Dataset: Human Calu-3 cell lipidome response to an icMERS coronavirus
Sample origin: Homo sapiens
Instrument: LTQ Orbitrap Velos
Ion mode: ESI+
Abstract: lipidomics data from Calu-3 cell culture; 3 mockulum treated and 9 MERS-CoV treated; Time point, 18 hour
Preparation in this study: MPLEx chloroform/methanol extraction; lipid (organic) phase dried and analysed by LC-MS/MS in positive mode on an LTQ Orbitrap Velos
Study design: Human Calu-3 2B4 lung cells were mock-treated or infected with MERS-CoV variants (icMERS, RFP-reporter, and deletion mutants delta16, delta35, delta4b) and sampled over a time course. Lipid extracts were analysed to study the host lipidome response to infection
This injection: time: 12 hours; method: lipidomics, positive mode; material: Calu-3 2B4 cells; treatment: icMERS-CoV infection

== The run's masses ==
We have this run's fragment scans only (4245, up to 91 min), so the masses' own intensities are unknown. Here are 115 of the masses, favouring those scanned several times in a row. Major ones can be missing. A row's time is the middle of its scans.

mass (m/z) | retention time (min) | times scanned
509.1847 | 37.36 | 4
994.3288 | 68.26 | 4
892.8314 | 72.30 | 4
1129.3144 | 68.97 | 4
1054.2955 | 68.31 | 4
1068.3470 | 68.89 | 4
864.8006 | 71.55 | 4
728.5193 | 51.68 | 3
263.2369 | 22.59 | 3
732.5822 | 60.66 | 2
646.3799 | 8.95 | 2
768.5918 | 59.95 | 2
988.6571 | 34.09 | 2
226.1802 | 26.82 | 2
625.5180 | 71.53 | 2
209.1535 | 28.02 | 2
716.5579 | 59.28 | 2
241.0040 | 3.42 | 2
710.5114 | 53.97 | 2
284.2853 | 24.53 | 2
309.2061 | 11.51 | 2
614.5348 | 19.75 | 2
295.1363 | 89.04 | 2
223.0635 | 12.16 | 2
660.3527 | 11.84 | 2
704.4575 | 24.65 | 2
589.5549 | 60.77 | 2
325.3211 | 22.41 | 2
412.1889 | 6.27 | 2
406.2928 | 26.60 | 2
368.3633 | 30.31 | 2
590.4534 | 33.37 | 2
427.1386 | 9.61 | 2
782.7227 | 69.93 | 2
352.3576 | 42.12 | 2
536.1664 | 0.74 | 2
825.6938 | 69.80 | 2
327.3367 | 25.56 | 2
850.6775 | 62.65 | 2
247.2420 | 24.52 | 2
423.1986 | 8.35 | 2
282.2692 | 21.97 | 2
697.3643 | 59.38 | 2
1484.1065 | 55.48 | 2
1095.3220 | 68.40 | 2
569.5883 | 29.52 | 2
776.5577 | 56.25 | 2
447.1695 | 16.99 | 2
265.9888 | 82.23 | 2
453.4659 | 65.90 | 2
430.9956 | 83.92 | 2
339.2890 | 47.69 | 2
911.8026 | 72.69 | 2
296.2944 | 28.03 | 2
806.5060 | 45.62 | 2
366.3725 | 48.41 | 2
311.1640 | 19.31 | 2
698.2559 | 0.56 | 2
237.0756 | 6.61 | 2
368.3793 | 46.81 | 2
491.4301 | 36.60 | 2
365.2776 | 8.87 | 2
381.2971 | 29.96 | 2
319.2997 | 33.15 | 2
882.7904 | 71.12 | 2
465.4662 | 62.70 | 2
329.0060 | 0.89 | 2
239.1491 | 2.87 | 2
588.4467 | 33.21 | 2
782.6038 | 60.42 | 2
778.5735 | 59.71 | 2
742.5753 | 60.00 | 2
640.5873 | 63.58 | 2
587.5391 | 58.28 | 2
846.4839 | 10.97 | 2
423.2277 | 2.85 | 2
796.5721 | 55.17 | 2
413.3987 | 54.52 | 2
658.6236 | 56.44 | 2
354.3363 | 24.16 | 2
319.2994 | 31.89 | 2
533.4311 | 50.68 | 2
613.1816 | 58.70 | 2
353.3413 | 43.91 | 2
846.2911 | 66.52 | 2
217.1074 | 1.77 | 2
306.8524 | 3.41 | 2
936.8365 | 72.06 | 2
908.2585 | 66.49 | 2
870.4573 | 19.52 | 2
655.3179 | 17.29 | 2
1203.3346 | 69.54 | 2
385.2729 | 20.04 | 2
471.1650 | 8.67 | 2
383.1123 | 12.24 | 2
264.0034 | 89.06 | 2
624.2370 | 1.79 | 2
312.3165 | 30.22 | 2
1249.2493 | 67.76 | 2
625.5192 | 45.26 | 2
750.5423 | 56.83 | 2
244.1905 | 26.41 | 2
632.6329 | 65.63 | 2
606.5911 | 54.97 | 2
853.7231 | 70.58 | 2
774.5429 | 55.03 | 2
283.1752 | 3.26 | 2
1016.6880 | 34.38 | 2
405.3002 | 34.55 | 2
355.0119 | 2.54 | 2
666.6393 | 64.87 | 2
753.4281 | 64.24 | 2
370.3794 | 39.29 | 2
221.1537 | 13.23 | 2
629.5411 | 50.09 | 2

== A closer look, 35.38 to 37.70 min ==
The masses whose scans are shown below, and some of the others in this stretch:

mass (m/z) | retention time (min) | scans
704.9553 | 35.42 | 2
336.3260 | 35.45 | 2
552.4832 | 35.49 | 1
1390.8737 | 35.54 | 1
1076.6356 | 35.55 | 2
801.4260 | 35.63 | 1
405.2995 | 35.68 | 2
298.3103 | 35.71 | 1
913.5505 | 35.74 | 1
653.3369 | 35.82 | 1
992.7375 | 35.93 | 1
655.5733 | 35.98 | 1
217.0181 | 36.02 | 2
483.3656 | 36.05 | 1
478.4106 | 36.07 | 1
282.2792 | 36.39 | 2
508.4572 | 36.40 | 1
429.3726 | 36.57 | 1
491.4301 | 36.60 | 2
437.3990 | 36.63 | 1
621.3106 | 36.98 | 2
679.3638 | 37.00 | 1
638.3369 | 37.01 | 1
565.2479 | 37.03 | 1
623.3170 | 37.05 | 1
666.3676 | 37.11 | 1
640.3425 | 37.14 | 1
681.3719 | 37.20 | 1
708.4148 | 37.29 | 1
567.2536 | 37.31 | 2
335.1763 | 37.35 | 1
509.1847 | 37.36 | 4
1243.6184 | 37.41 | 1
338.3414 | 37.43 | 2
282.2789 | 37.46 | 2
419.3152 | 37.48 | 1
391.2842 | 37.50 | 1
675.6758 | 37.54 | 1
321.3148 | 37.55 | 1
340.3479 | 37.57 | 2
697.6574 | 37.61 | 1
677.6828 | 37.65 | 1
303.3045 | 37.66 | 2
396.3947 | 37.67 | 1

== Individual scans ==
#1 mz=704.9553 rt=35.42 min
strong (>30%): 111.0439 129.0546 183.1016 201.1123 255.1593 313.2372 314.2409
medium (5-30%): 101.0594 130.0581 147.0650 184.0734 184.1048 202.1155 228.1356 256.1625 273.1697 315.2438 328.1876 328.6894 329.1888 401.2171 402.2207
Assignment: By mass alone: 129.0546 C6H9O3+, 111.0439 C6H7O2+, 101.0594 C5H9O2+. Formula: undetermined. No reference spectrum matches.

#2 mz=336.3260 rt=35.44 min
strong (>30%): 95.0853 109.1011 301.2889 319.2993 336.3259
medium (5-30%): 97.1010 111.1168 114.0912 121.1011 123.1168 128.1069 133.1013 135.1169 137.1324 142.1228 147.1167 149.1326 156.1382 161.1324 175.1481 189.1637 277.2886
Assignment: A weak lead: FA 22:2 amide, C22H41NO, [M+H]+. (p = 0.81).
Assigned peaks:
  95.0853 = C7H11+
  97.1010 = C7H13+
  109.1011 = C8H13+
  111.1168 = C8H15+
  114.0912 = C6H12NO+
  121.1011 = C9H13+
  123.1168 = C9H15+
  128.1069 = C7H14NO+
  133.1013 = C10H13+
  135.1169 = C10H15+
  137.1324 = C10H17+
  142.1228 = C8H16NO+
  147.1167 = C11H15+
  149.1326 = C11H17+
  156.1382 = C9H18NO+
  161.1324 = C12H17+
  175.1481 = C13H19+
  277.2886 = C20H37+
  301.2889 = C22H37+
  319.2993 = C22H39O+
  336.3259 = precursor

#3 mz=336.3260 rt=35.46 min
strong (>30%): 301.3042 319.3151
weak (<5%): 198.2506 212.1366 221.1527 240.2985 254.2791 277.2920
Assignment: The ion is C22H42NO+. This scan alone may not settle the call. Much of the strong signal is not assigned to this ion.

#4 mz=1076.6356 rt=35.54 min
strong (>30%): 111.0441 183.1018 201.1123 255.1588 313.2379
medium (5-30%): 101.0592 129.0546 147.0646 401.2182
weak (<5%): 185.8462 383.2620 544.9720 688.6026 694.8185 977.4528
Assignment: By mass alone: 129.0546 C6H9O3+, 111.0441 C6H7O2+. Formula: undetermined. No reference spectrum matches.

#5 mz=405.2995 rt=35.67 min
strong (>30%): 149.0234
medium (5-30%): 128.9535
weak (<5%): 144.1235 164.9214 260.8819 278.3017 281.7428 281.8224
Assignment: Ranked ion formulas (unconfirmed): C25H41O4+, score 0.10. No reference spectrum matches.

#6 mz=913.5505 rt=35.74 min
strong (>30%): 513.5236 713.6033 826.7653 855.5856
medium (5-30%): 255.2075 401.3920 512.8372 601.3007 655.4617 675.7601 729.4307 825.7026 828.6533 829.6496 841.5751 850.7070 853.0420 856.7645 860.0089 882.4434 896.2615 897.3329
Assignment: Tentative composition C48H81O16+. Much of the strong signal is not assigned to this ion.

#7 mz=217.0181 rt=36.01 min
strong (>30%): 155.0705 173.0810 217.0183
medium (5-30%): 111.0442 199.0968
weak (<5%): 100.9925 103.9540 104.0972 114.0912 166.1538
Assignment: By mass alone: 111.0442 C6H7O2+. Formula: undetermined. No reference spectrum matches.

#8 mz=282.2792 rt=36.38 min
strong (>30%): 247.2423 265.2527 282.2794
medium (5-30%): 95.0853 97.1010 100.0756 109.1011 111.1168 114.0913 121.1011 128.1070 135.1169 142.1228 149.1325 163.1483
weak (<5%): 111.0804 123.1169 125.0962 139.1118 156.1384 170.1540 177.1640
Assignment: A weak lead: FA 18:1 amide, C18H35NO, [M+H]+. (p = 0.61).
Assigned peaks:
  95.0853 = C7H11+
  97.1010 = C7H13+
  100.0756 = C5H10NO+
  109.1011 = C8H13+
  111.0804 = C7H11O+
  111.1168 = C8H15+
  114.0913 = C6H12NO+
  121.1011 = C9H13+
  123.1169 = C9H15+
  125.0962 = C8H13O+
  128.1070 = C7H14NO+
  135.1169 = C10H15+
  139.1118 = C9H15O+
  142.1228 = C8H16NO+
  149.1325 = C11H17+
  156.1384 = C9H18NO+
  170.1540 = C10H20NO+
  247.2423 = C18H31+
  265.2527 = C18H33O+
  282.2794 = precursor

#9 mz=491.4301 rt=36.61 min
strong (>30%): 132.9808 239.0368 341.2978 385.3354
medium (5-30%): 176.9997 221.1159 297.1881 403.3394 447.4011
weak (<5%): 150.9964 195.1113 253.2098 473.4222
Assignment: The ion is C28H59O6+. This scan alone may not settle the call. Much of the strong signal is not assigned to this ion.

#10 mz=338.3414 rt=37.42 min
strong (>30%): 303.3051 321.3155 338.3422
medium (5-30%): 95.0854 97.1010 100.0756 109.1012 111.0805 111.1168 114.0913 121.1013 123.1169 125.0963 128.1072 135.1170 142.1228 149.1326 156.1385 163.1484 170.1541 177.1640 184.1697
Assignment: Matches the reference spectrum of FA 22:1 amide: C22H43NO, ion [M+H]+. (fatty acid amide).
Assigned peaks:
  97.1010 = C7H13+
  109.1012 = C8H13+
  111.1168 = C8H15+
  114.0913 = C6H12NO+
  121.1013 = C9H13+
  123.1169 = C9H15+
  128.1072 = C7H14NO+
  135.1170 = C10H15+
  142.1228 = C8H16NO+
  149.1326 = C11H17+
  156.1385 = C9H18NO+
  163.1484 = C12H19+
  170.1541 = C10H20NO+
  177.1640 = C13H21+
  184.1697 = C11H22NO+
  303.3051 = C22H39+
  321.3155 = C22H41O+
  338.3422 = precursor

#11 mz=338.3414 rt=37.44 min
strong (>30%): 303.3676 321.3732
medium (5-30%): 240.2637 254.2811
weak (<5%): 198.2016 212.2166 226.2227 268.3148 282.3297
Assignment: The ion is C22H44NO+. This scan alone may not settle the call. Much of the strong signal is not assigned to this ion.

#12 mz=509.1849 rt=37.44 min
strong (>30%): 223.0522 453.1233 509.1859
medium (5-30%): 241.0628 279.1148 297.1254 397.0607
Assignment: Reads as metal adduct ion. (p = 0.66)

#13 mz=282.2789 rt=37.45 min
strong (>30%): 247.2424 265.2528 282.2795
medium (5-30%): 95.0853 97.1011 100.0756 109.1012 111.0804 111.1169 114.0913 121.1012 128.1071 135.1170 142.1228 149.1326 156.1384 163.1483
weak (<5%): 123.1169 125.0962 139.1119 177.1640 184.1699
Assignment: A weak lead: FA 18:1 amide, C18H35NO, [M+H]+. (p = 0.61).
Assigned peaks:
  95.0853 = C7H11+
  97.1011 = C7H13+
  100.0756 = C5H10NO+
  109.1012 = C8H13+
  111.0804 = C7H11O+
  111.1169 = C8H15+
  114.0913 = C6H12NO+
  121.1012 = C9H13+
  123.1169 = C9H15+
  125.0962 = C8H13O+
  128.1071 = C7H14NO+
  135.1170 = C10H15+
  139.1119 = C9H15O+
  142.1228 = C8H16NO+
  149.1326 = C11H17+
  156.1384 = C9H18NO+
  184.1699 = C11H22NO+
  247.2424 = C18H31+
  265.2528 = C18H33O+
  282.2795 = precursor

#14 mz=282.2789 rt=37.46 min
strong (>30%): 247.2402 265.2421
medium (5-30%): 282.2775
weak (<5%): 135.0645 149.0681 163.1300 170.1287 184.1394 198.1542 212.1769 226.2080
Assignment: The ion is C18H36NO+. This scan alone may not settle the call.

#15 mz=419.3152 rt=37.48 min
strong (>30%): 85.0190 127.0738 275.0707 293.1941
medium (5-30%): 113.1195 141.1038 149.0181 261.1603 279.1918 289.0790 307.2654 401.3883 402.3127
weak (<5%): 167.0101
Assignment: The ion is C26H43O4+. This scan alone may not settle the call. Much of the strong signal is not assigned to this ion.

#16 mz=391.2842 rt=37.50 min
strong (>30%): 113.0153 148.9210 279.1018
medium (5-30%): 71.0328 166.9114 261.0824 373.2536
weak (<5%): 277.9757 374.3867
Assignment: Tentative composition C24H39O4+. This scan alone may not settle the call. Much of the strong signal is not assigned to this ion.

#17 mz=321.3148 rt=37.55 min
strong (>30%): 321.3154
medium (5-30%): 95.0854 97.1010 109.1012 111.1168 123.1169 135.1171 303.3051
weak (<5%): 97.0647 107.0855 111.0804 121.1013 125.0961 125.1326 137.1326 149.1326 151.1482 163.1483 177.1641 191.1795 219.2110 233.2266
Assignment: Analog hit: Lactobacillic acid | CCCCCCC1CC1CCCCCCCCCC(=O)O | [M+H-H2O]+ | delta +42.0470 | +C3H6. 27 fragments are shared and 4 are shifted. Ion formula C22H41O+.
Assigned peaks:
  95.0854 = C7H11+
  97.0647 = C6H9O+
  97.1010 = C7H13+
  107.0855 = C8H11+
  109.1012 = C8H13+
  111.0804 = C7H11O+
  111.1168 = C8H15+
  121.1013 = C9H13+
  123.1169 = C9H15+
  125.0961 = C8H13O+
  125.1326 = C9H17+
  135.1171 = C10H15+
  137.1326 = C10H17+
  149.1326 = C11H17+
  151.1482 = C11H19+
  163.1483 = C12H19+
  177.1641 = C13H21+
  191.1795 = C14H23+
  219.2110 = C16H27+
  233.2266 = C17H29+
  303.3051 = C22H39+
  321.3154 = precursor

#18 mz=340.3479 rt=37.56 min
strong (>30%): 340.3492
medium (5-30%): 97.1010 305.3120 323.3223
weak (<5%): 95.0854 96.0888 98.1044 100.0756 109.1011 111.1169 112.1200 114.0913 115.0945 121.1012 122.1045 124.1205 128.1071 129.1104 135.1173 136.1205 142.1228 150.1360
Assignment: Neutral losses: NH3 to 323.3223, H2O + NH3 to 305.3120. By mass alone: 135.1173 C10H15+, 128.1071 C7H14NO+, 121.1012 C9H13+, 114.0913 C6H12NO+, 111.1169 C8H15+, 109.1011 C8H13+, 100.0756 C5H10NO+, 97.1010 C7H13+, 95.0854 C7H11+. Formula: undetermined. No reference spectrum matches.

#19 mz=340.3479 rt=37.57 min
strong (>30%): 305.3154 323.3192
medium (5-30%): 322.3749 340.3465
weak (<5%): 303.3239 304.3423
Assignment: A weak lead: FA 22:1 amide, C22H43NO, [M+H]+. What was isolated is the M+2 isotope of that ion. (p = 0.69)

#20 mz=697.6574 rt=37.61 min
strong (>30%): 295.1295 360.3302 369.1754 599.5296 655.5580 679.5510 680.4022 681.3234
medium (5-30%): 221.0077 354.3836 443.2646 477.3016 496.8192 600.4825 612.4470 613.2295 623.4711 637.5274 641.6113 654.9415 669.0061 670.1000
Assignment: The ion is C44H86N2NaO2+. This ion alone may not settle the call. Much of the strong signal is not assigned to this ion.

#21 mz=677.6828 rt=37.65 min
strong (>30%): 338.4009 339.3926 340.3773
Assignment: Tentative composition C44H87N2O2+. What was isolated is the M+2 isotope of that ion.

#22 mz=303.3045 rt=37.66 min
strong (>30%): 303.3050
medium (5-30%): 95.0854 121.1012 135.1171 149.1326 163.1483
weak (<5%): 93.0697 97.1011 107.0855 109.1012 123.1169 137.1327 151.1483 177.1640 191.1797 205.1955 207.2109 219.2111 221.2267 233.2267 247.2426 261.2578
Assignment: The ion is C22H39+. (p = 1.00).
Assigned peaks:
  93.0697 = C7H9+
  95.0854 = C7H11+
  97.1011 = C7H13+
  107.0855 = C8H11+
  109.1012 = C8H13+
  121.1012 = C9H13+
  123.1169 = C9H15+
  135.1171 = C10H15+
  137.1327 = C10H17+
  149.1326 = C11H17+
  151.1483 = C11H19+
  163.1483 = C12H19+
  177.1640 = C13H21+
  191.1797 = C14H23+
  205.1955 = C15H25+
  207.2109 = C15H27+
  219.2111 = C16H27+
  221.2267 = C16H29+
  233.2267 = C17H29+
  247.2426 = C18H31+
  261.2578 = C19H33+
  303.3050 = precursor

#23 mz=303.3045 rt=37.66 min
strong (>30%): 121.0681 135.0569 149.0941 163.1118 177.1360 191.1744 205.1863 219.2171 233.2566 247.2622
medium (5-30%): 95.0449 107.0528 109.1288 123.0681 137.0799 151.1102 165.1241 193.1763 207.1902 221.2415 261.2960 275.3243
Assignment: The ion is C22H39+. This scan alone may not settle the call. Much of the strong signal is not assigned to this ion.

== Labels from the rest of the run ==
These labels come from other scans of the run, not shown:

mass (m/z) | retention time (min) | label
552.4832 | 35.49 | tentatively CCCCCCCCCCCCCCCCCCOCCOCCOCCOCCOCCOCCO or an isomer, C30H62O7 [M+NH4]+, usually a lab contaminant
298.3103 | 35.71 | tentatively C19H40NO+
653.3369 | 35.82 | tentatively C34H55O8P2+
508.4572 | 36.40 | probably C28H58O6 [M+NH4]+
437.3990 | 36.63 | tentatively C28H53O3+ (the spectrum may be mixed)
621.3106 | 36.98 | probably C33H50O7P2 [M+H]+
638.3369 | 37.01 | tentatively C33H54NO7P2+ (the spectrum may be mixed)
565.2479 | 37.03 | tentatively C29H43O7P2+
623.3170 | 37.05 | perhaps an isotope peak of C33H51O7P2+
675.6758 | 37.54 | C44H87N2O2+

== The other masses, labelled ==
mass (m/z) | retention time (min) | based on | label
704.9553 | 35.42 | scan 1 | no label
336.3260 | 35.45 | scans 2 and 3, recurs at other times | tentatively FA 22:2 amide, C22H41NO [M+H]+, usually a lab contaminant (perhaps background, or a peak's tail)
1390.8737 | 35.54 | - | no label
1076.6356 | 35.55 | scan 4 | no label
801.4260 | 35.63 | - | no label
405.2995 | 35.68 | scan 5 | no label
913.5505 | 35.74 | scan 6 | tentatively C48H81O16+ (the spectrum may be mixed)
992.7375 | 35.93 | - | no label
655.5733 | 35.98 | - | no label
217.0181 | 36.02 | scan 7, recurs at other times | no label (perhaps background, or a peak's tail)
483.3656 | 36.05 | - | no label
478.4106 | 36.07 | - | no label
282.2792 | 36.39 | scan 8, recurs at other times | tentatively FA 18:1 amide, C18H35NO [M+H]+, usually a lab contaminant (perhaps background, or a peak's tail)
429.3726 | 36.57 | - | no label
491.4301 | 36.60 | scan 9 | probably C28H59O6+ (the spectrum may be mixed)
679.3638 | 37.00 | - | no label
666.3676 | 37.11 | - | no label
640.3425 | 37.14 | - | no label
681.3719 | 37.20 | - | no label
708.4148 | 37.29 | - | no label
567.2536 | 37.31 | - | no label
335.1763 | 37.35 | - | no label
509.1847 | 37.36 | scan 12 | probably a metal adduct ion
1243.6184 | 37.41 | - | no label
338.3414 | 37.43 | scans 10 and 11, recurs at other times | putatively FA 22:1 amide, C22H43NO [M+H]+, usually a lab contaminant (perhaps background, or a peak's tail)
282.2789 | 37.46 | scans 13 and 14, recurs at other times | tentatively FA 18:1 amide, C18H35NO [M+H]+, usually a lab contaminant (perhaps background, or a peak's tail)
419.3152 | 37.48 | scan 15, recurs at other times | probably C26H43O4+ (the spectrum may be mixed) (perhaps background, or a peak's tail)
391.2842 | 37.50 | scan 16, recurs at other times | tentatively C24H39O4+ (the spectrum may be mixed) (perhaps background, or a peak's tail)
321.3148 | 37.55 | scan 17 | C22H41O+
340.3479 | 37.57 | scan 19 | perhaps an isotope peak of C22H44NO+
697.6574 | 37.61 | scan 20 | probably C44H86N2NaO2+ (the spectrum may be mixed)
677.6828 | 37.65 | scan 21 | perhaps an isotope peak of C44H87N2O2+
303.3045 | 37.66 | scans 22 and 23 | C22H39+
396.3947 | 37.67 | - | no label